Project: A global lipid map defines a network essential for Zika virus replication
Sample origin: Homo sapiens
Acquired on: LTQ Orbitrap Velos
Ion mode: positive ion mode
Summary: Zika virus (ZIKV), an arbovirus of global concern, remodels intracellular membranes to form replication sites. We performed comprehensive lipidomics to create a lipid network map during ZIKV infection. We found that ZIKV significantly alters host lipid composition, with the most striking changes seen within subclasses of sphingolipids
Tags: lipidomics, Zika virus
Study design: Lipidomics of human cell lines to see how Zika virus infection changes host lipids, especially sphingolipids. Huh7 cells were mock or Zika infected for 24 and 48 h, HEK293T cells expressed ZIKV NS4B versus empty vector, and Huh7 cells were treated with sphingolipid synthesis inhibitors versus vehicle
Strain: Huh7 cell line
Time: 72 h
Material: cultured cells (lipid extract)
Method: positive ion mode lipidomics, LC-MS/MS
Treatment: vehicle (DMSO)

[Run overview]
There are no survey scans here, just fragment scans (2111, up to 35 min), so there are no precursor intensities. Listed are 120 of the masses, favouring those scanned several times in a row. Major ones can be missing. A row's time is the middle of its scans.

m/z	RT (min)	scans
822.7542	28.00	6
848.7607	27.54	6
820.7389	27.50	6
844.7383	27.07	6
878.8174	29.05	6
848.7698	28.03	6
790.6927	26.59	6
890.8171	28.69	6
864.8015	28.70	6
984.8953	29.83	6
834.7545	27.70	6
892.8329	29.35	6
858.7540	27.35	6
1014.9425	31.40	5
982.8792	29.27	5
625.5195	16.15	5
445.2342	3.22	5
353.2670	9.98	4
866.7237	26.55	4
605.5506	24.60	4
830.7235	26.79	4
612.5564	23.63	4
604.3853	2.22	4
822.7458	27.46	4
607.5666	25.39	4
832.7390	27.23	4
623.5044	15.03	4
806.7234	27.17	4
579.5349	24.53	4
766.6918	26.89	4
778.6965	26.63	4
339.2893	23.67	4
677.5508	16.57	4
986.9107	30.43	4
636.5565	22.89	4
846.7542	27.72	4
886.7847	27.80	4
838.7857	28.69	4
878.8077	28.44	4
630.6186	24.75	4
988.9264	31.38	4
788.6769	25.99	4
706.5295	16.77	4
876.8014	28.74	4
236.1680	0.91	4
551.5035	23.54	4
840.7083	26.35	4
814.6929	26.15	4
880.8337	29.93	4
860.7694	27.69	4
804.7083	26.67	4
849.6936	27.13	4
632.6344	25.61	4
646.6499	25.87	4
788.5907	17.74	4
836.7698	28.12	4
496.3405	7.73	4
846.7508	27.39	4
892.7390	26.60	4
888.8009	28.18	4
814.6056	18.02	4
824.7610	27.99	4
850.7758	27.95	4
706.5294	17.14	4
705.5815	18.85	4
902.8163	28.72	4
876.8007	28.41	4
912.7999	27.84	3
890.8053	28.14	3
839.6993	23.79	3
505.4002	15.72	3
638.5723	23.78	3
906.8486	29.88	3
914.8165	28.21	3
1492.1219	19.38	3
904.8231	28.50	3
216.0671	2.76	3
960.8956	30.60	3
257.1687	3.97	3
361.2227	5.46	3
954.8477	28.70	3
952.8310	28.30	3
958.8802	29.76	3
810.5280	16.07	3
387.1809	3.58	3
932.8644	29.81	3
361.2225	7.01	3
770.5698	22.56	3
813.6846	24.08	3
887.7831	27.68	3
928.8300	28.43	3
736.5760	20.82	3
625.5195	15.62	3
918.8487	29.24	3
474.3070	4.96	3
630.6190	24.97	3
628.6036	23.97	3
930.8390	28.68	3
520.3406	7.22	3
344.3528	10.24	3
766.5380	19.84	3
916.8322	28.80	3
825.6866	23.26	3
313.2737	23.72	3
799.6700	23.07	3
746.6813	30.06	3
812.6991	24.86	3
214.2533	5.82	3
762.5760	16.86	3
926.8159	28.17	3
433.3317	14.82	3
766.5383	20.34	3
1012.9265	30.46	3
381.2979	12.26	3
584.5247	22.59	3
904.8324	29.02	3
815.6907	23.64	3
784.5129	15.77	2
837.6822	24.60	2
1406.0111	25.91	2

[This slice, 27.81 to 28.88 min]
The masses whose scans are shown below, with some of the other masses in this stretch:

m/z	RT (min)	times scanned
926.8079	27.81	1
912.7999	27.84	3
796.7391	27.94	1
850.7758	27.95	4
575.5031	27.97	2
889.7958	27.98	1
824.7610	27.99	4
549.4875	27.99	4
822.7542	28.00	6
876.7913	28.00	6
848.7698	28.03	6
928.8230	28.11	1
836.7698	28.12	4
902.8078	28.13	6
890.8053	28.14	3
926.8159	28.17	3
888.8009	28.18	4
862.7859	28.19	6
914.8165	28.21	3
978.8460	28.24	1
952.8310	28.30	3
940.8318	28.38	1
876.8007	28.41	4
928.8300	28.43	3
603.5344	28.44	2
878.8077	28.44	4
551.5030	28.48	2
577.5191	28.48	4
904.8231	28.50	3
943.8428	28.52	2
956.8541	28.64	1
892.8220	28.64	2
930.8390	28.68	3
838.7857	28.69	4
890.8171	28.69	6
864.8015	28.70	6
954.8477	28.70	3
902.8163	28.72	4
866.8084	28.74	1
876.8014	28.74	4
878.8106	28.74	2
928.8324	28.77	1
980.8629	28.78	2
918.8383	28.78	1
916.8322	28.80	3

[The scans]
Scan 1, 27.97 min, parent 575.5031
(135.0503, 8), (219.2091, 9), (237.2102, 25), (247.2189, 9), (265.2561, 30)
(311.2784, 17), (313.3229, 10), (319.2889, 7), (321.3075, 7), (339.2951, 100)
Tentative composition C37H67O4+. Some main peaks are unassigned, so the spectrum may be mixed.

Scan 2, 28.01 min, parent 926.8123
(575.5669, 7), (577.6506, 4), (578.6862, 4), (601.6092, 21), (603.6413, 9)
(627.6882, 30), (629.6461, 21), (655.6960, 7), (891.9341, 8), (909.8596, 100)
Tentative composition C59H106NO6+. The selected precursor is its M+2 isotope peak.

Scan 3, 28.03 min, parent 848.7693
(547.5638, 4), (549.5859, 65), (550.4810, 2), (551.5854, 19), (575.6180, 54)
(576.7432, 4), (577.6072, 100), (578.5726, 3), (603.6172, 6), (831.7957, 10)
Ion formula C53H102NO6+; adduct and structure open. This scan alone may not settle the call.

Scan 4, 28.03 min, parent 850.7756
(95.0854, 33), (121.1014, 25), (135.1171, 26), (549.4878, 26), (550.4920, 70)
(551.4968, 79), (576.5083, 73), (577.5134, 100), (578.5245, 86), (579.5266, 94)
Ion formula C53H102NO6+; adduct and structure open. The selected precursor is its M+2 isotope peak.

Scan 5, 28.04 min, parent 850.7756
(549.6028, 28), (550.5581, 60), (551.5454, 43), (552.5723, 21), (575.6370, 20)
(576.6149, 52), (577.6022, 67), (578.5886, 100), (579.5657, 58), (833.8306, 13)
Tentative composition C53H102NO6+. The selected precursor is its M+2 isotope peak.

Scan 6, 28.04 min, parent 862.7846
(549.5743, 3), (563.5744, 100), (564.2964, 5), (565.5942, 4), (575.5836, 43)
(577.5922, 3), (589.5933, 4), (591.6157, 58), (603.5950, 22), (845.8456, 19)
Tentative composition C54H104NO6+.
Fragment ions: 589.5933: C40H77O2+; 563.5744: C38H75O2+

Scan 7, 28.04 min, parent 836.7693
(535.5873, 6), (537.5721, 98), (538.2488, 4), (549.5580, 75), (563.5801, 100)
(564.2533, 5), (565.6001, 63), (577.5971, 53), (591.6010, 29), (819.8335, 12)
Tentative composition C52H102NO6+. This scan alone may not settle the call.

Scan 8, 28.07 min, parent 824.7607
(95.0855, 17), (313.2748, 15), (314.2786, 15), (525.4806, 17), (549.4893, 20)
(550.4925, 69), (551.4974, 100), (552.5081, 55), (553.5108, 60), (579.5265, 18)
Ion formula C51H100NO6+; adduct and structure open. The selected precursor is its M+2 isotope peak.

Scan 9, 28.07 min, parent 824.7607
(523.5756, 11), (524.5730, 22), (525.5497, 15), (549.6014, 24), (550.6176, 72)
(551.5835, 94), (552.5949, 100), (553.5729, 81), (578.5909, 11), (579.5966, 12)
Tentative composition C51H100NO6+. The selected precursor is its M+2 isotope peak.

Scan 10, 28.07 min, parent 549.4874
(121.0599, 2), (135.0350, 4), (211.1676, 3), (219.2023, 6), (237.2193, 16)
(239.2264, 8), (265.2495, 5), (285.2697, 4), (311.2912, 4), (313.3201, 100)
Ion formula C35H65O4+; adduct and structure open. This scan alone may not settle the call. Some main peaks are unassigned, so the spectrum may be mixed.

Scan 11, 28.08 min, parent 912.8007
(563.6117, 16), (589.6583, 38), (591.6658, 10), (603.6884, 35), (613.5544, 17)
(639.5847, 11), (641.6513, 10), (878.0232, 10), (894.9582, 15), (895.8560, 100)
Tentative composition C58H106NO6+.

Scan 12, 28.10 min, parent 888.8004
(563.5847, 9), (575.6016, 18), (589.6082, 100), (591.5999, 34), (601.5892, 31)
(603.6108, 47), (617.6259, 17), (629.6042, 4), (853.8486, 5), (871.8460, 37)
Tentative composition C56H106NO6+. This scan alone may not settle the call.

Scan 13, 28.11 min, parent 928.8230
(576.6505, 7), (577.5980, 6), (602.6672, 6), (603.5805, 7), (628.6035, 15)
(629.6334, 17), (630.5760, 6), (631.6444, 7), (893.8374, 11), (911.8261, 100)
Tentative composition C59H108NO6+. The selected precursor is its M+2 isotope peak.

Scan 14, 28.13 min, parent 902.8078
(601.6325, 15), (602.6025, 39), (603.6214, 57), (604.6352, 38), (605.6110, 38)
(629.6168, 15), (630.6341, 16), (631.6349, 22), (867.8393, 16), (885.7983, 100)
Tentative composition C57H106NO6+. The selected precursor is its M+2 isotope peak.

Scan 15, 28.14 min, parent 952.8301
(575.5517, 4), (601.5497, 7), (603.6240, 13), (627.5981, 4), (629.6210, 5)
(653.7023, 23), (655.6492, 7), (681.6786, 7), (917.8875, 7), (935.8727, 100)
Tentative composition C61H110NO6+. This scan alone may not settle the call. Some main peaks are unassigned, so the spectrum may be mixed.

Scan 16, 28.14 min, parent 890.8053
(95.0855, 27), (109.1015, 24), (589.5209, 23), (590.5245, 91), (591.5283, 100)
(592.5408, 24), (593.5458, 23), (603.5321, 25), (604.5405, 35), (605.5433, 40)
Tentative composition C56H106NO6+. The selected precursor is its M+2 isotope peak.

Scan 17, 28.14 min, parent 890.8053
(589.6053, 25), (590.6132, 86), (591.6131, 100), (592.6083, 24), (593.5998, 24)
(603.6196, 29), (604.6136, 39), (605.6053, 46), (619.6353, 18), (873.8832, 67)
Tentative composition C56H106NO6+. The selected precursor is its M+2 isotope peak.

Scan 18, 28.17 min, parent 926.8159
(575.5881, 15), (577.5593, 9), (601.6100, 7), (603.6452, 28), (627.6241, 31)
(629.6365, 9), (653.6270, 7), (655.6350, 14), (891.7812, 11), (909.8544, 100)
Tentative composition C59H108NO6+. Some main peaks are unassigned, so the spectrum may be mixed.

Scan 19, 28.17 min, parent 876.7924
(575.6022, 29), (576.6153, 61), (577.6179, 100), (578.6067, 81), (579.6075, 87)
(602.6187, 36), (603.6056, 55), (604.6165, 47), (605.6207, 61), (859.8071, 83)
Tentative composition C55H104NO6+. The selected precursor is its M+2 isotope peak.

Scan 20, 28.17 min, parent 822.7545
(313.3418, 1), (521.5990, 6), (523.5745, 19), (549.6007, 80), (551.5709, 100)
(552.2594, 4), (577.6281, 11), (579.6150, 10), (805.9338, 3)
Tentative composition C51H100NO6+. This scan alone may not settle the call.

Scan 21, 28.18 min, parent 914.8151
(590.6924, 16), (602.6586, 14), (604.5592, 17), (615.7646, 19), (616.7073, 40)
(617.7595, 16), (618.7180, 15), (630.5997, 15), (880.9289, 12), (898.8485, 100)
Tentative composition C58H108NO6+.

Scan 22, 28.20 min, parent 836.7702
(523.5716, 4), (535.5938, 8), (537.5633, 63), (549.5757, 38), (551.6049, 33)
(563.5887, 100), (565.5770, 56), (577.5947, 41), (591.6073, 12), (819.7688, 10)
Ion formula C52H102NO6+; adduct and structure open. This scan alone may not settle the call.

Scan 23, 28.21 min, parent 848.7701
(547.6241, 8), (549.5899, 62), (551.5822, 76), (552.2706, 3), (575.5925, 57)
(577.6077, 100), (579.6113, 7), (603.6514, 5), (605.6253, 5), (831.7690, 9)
Ion formula C53H102NO6+; adduct and structure open. This scan alone may not settle the call.

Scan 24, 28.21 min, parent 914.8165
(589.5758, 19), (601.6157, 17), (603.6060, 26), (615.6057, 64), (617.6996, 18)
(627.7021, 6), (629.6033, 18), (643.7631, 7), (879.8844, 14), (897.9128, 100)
Tentative composition C58H108NO6+.

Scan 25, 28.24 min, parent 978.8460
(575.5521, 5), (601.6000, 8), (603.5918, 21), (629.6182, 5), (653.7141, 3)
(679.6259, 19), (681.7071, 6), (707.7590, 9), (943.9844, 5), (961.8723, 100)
Tentative composition C63H112NO6+. This scan alone may not settle the call. Some main peaks are unassigned, so the spectrum may be mixed.

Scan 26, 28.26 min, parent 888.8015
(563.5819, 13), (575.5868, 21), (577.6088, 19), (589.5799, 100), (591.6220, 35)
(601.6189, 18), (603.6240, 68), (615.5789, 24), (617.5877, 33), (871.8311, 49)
Tentative composition C56H106NO6+.

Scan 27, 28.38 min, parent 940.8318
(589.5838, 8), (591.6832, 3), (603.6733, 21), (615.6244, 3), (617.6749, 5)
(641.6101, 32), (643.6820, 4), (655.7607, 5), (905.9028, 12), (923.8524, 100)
Tentative composition C60H110NO6+. Some main peaks are unassigned, so the spectrum may be mixed.

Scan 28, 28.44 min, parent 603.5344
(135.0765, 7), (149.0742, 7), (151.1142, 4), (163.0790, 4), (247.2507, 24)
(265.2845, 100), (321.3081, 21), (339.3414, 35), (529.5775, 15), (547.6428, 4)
Ion formula C39H71O4+; adduct and structure open. This scan alone may not settle the call. Some main peaks are unassigned, so the spectrum may be mixed.

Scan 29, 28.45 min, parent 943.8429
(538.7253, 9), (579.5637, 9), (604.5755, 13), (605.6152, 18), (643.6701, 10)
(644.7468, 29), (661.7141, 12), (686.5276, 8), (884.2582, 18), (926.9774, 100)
Tentative composition C59H111N2O6+. Another ion of the same compound would help confirm this. Some main peaks are unassigned, so the spectrum may be mixed.

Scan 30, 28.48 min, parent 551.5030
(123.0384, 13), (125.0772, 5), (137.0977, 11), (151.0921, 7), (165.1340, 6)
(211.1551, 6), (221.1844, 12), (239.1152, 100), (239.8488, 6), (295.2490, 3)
Ion formula C35H67O4+; adduct and structure open. This scan alone may not settle the call.

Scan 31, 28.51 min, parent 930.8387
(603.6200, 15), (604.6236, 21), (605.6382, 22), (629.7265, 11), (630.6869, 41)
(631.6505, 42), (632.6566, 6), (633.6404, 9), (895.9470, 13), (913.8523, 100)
Tentative composition C59H110NO6+. The selected precursor is its M+2 isotope peak.

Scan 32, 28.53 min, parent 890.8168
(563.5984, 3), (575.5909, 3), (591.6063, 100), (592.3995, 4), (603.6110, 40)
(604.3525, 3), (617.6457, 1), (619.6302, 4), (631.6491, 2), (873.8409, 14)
Ion C56H108NO6+, likely [M+NH4]+ of C56H104O6; structure open.
Fragment ions: 603.6110: C41H79O2+; 591.6063: C40H79O2+

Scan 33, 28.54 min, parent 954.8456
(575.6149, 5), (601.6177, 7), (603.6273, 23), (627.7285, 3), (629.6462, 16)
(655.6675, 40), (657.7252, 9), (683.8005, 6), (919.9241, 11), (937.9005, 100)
Tentative composition C61H112NO6+. This scan alone may not settle the call. Some main peaks are unassigned, so the spectrum may be mixed.

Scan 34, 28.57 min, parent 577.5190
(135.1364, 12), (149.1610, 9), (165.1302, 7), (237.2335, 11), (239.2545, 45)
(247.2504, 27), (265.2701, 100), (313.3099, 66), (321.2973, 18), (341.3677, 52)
Ion formula C37H69O4+; adduct and structure open. This scan alone may not settle the call. Some main peaks are unassigned, so the spectrum may be mixed.

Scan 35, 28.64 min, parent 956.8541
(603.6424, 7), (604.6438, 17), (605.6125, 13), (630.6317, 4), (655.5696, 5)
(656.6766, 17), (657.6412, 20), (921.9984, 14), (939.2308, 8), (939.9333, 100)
Tentative composition C61H112NO6+. The selected precursor is its M+2 isotope peak.

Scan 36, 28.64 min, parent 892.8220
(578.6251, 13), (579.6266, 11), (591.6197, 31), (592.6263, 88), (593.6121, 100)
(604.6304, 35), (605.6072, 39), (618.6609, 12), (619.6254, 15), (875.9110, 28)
Tentative composition C56H108NO6+. The selected precursor is its M+2 isotope peak.

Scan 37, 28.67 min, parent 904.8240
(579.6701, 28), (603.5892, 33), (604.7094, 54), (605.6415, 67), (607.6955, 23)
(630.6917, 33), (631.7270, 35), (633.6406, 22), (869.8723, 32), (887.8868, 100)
Ion formula C57H108NO6+; adduct and structure open. The selected precursor is its M+2 isotope peak.

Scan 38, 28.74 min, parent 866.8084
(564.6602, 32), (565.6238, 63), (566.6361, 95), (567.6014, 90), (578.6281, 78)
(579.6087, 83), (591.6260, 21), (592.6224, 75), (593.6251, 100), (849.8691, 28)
Ion formula C54H106NO6+; adduct and structure open. The selected precursor is its M+2 isotope peak.

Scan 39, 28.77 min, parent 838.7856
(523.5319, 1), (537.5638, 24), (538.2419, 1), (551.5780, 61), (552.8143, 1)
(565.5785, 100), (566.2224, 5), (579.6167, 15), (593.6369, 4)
Tentative composition C52H104NO6+.
Fragment ions: 551.5780: C37H75O2+; 537.5638: C36H73O2+

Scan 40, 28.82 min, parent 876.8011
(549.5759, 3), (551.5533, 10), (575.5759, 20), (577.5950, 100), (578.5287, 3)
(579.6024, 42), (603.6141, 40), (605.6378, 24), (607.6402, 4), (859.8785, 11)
Ion formula C55H106NO6+; adduct and structure open. This scan alone may not settle the call.

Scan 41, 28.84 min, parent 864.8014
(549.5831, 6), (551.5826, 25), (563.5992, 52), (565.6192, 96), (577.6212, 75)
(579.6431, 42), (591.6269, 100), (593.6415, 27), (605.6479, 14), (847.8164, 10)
Tentative composition C54H106NO6+. This scan alone may not settle the call.

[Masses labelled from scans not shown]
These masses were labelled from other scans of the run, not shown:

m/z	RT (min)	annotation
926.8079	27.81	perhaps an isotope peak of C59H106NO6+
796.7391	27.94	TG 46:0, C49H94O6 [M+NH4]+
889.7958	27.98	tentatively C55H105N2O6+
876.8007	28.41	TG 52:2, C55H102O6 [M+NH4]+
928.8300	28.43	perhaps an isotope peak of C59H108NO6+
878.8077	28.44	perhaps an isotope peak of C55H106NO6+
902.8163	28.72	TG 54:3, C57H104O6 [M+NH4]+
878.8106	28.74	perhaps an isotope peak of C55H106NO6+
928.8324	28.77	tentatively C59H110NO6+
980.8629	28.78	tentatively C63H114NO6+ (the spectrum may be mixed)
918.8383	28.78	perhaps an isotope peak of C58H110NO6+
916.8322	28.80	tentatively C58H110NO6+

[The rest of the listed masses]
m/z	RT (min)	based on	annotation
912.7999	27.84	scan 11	tentatively C58H106NO6+
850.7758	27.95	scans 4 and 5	perhaps an isotope peak of C53H102NO6+
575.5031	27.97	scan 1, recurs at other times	tentatively C37H67O4+ (the spectrum may be mixed) (perhaps background, or a peak's tail)
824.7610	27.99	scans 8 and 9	perhaps an isotope peak of C51H100NO6+
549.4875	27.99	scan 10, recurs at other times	probably C35H65O4+ (the spectrum may be mixed) (perhaps background, or a peak's tail)
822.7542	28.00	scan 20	tentatively C51H100NO6+
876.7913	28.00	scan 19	perhaps an isotope peak of C55H104NO6+
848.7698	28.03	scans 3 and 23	probably C53H102NO6+
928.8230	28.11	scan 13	perhaps an isotope peak of C59H108NO6+
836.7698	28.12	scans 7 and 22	tentatively C52H102NO6+
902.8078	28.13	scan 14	perhaps an isotope peak of C57H106NO6+
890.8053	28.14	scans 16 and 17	perhaps an isotope peak of C56H106NO6+
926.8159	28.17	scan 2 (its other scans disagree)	perhaps an isotope peak of C59H106NO6+
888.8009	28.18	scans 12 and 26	tentatively C56H106NO6+
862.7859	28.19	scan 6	tentatively C54H104NO6+
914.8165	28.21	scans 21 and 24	tentatively C58H108NO6+
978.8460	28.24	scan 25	tentatively C63H112NO6+ (the spectrum may be mixed)
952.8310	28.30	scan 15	tentatively C61H110NO6+ (the spectrum may be mixed)
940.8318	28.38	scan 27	tentatively C60H110NO6+ (the spectrum may be mixed)
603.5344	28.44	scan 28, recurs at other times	probably C39H71O4+ (the spectrum may be mixed) (perhaps background, or a peak's tail)
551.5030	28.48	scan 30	probably C35H67O4+
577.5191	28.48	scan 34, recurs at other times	probably C37H69O4+ (the spectrum may be mixed) (perhaps background, or a peak's tail)
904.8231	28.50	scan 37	perhaps an isotope peak of C57H108NO6+
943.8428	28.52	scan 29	tentatively C59H111N2O6+ (the spectrum may be mixed)
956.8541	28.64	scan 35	perhaps an isotope peak of C61H112NO6+
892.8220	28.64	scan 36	perhaps an isotope peak of C56H108NO6+
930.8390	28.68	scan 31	perhaps an isotope peak of C59H110NO6+
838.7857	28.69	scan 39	tentatively C52H104NO6+
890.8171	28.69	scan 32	probably C56H104O6 [M+NH4]+
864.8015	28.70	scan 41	tentatively C54H106NO6+
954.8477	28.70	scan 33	tentatively C61H112NO6+ (the spectrum may be mixed)
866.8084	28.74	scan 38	perhaps an isotope peak of C54H106NO6+
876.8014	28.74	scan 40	probably C55H106NO6+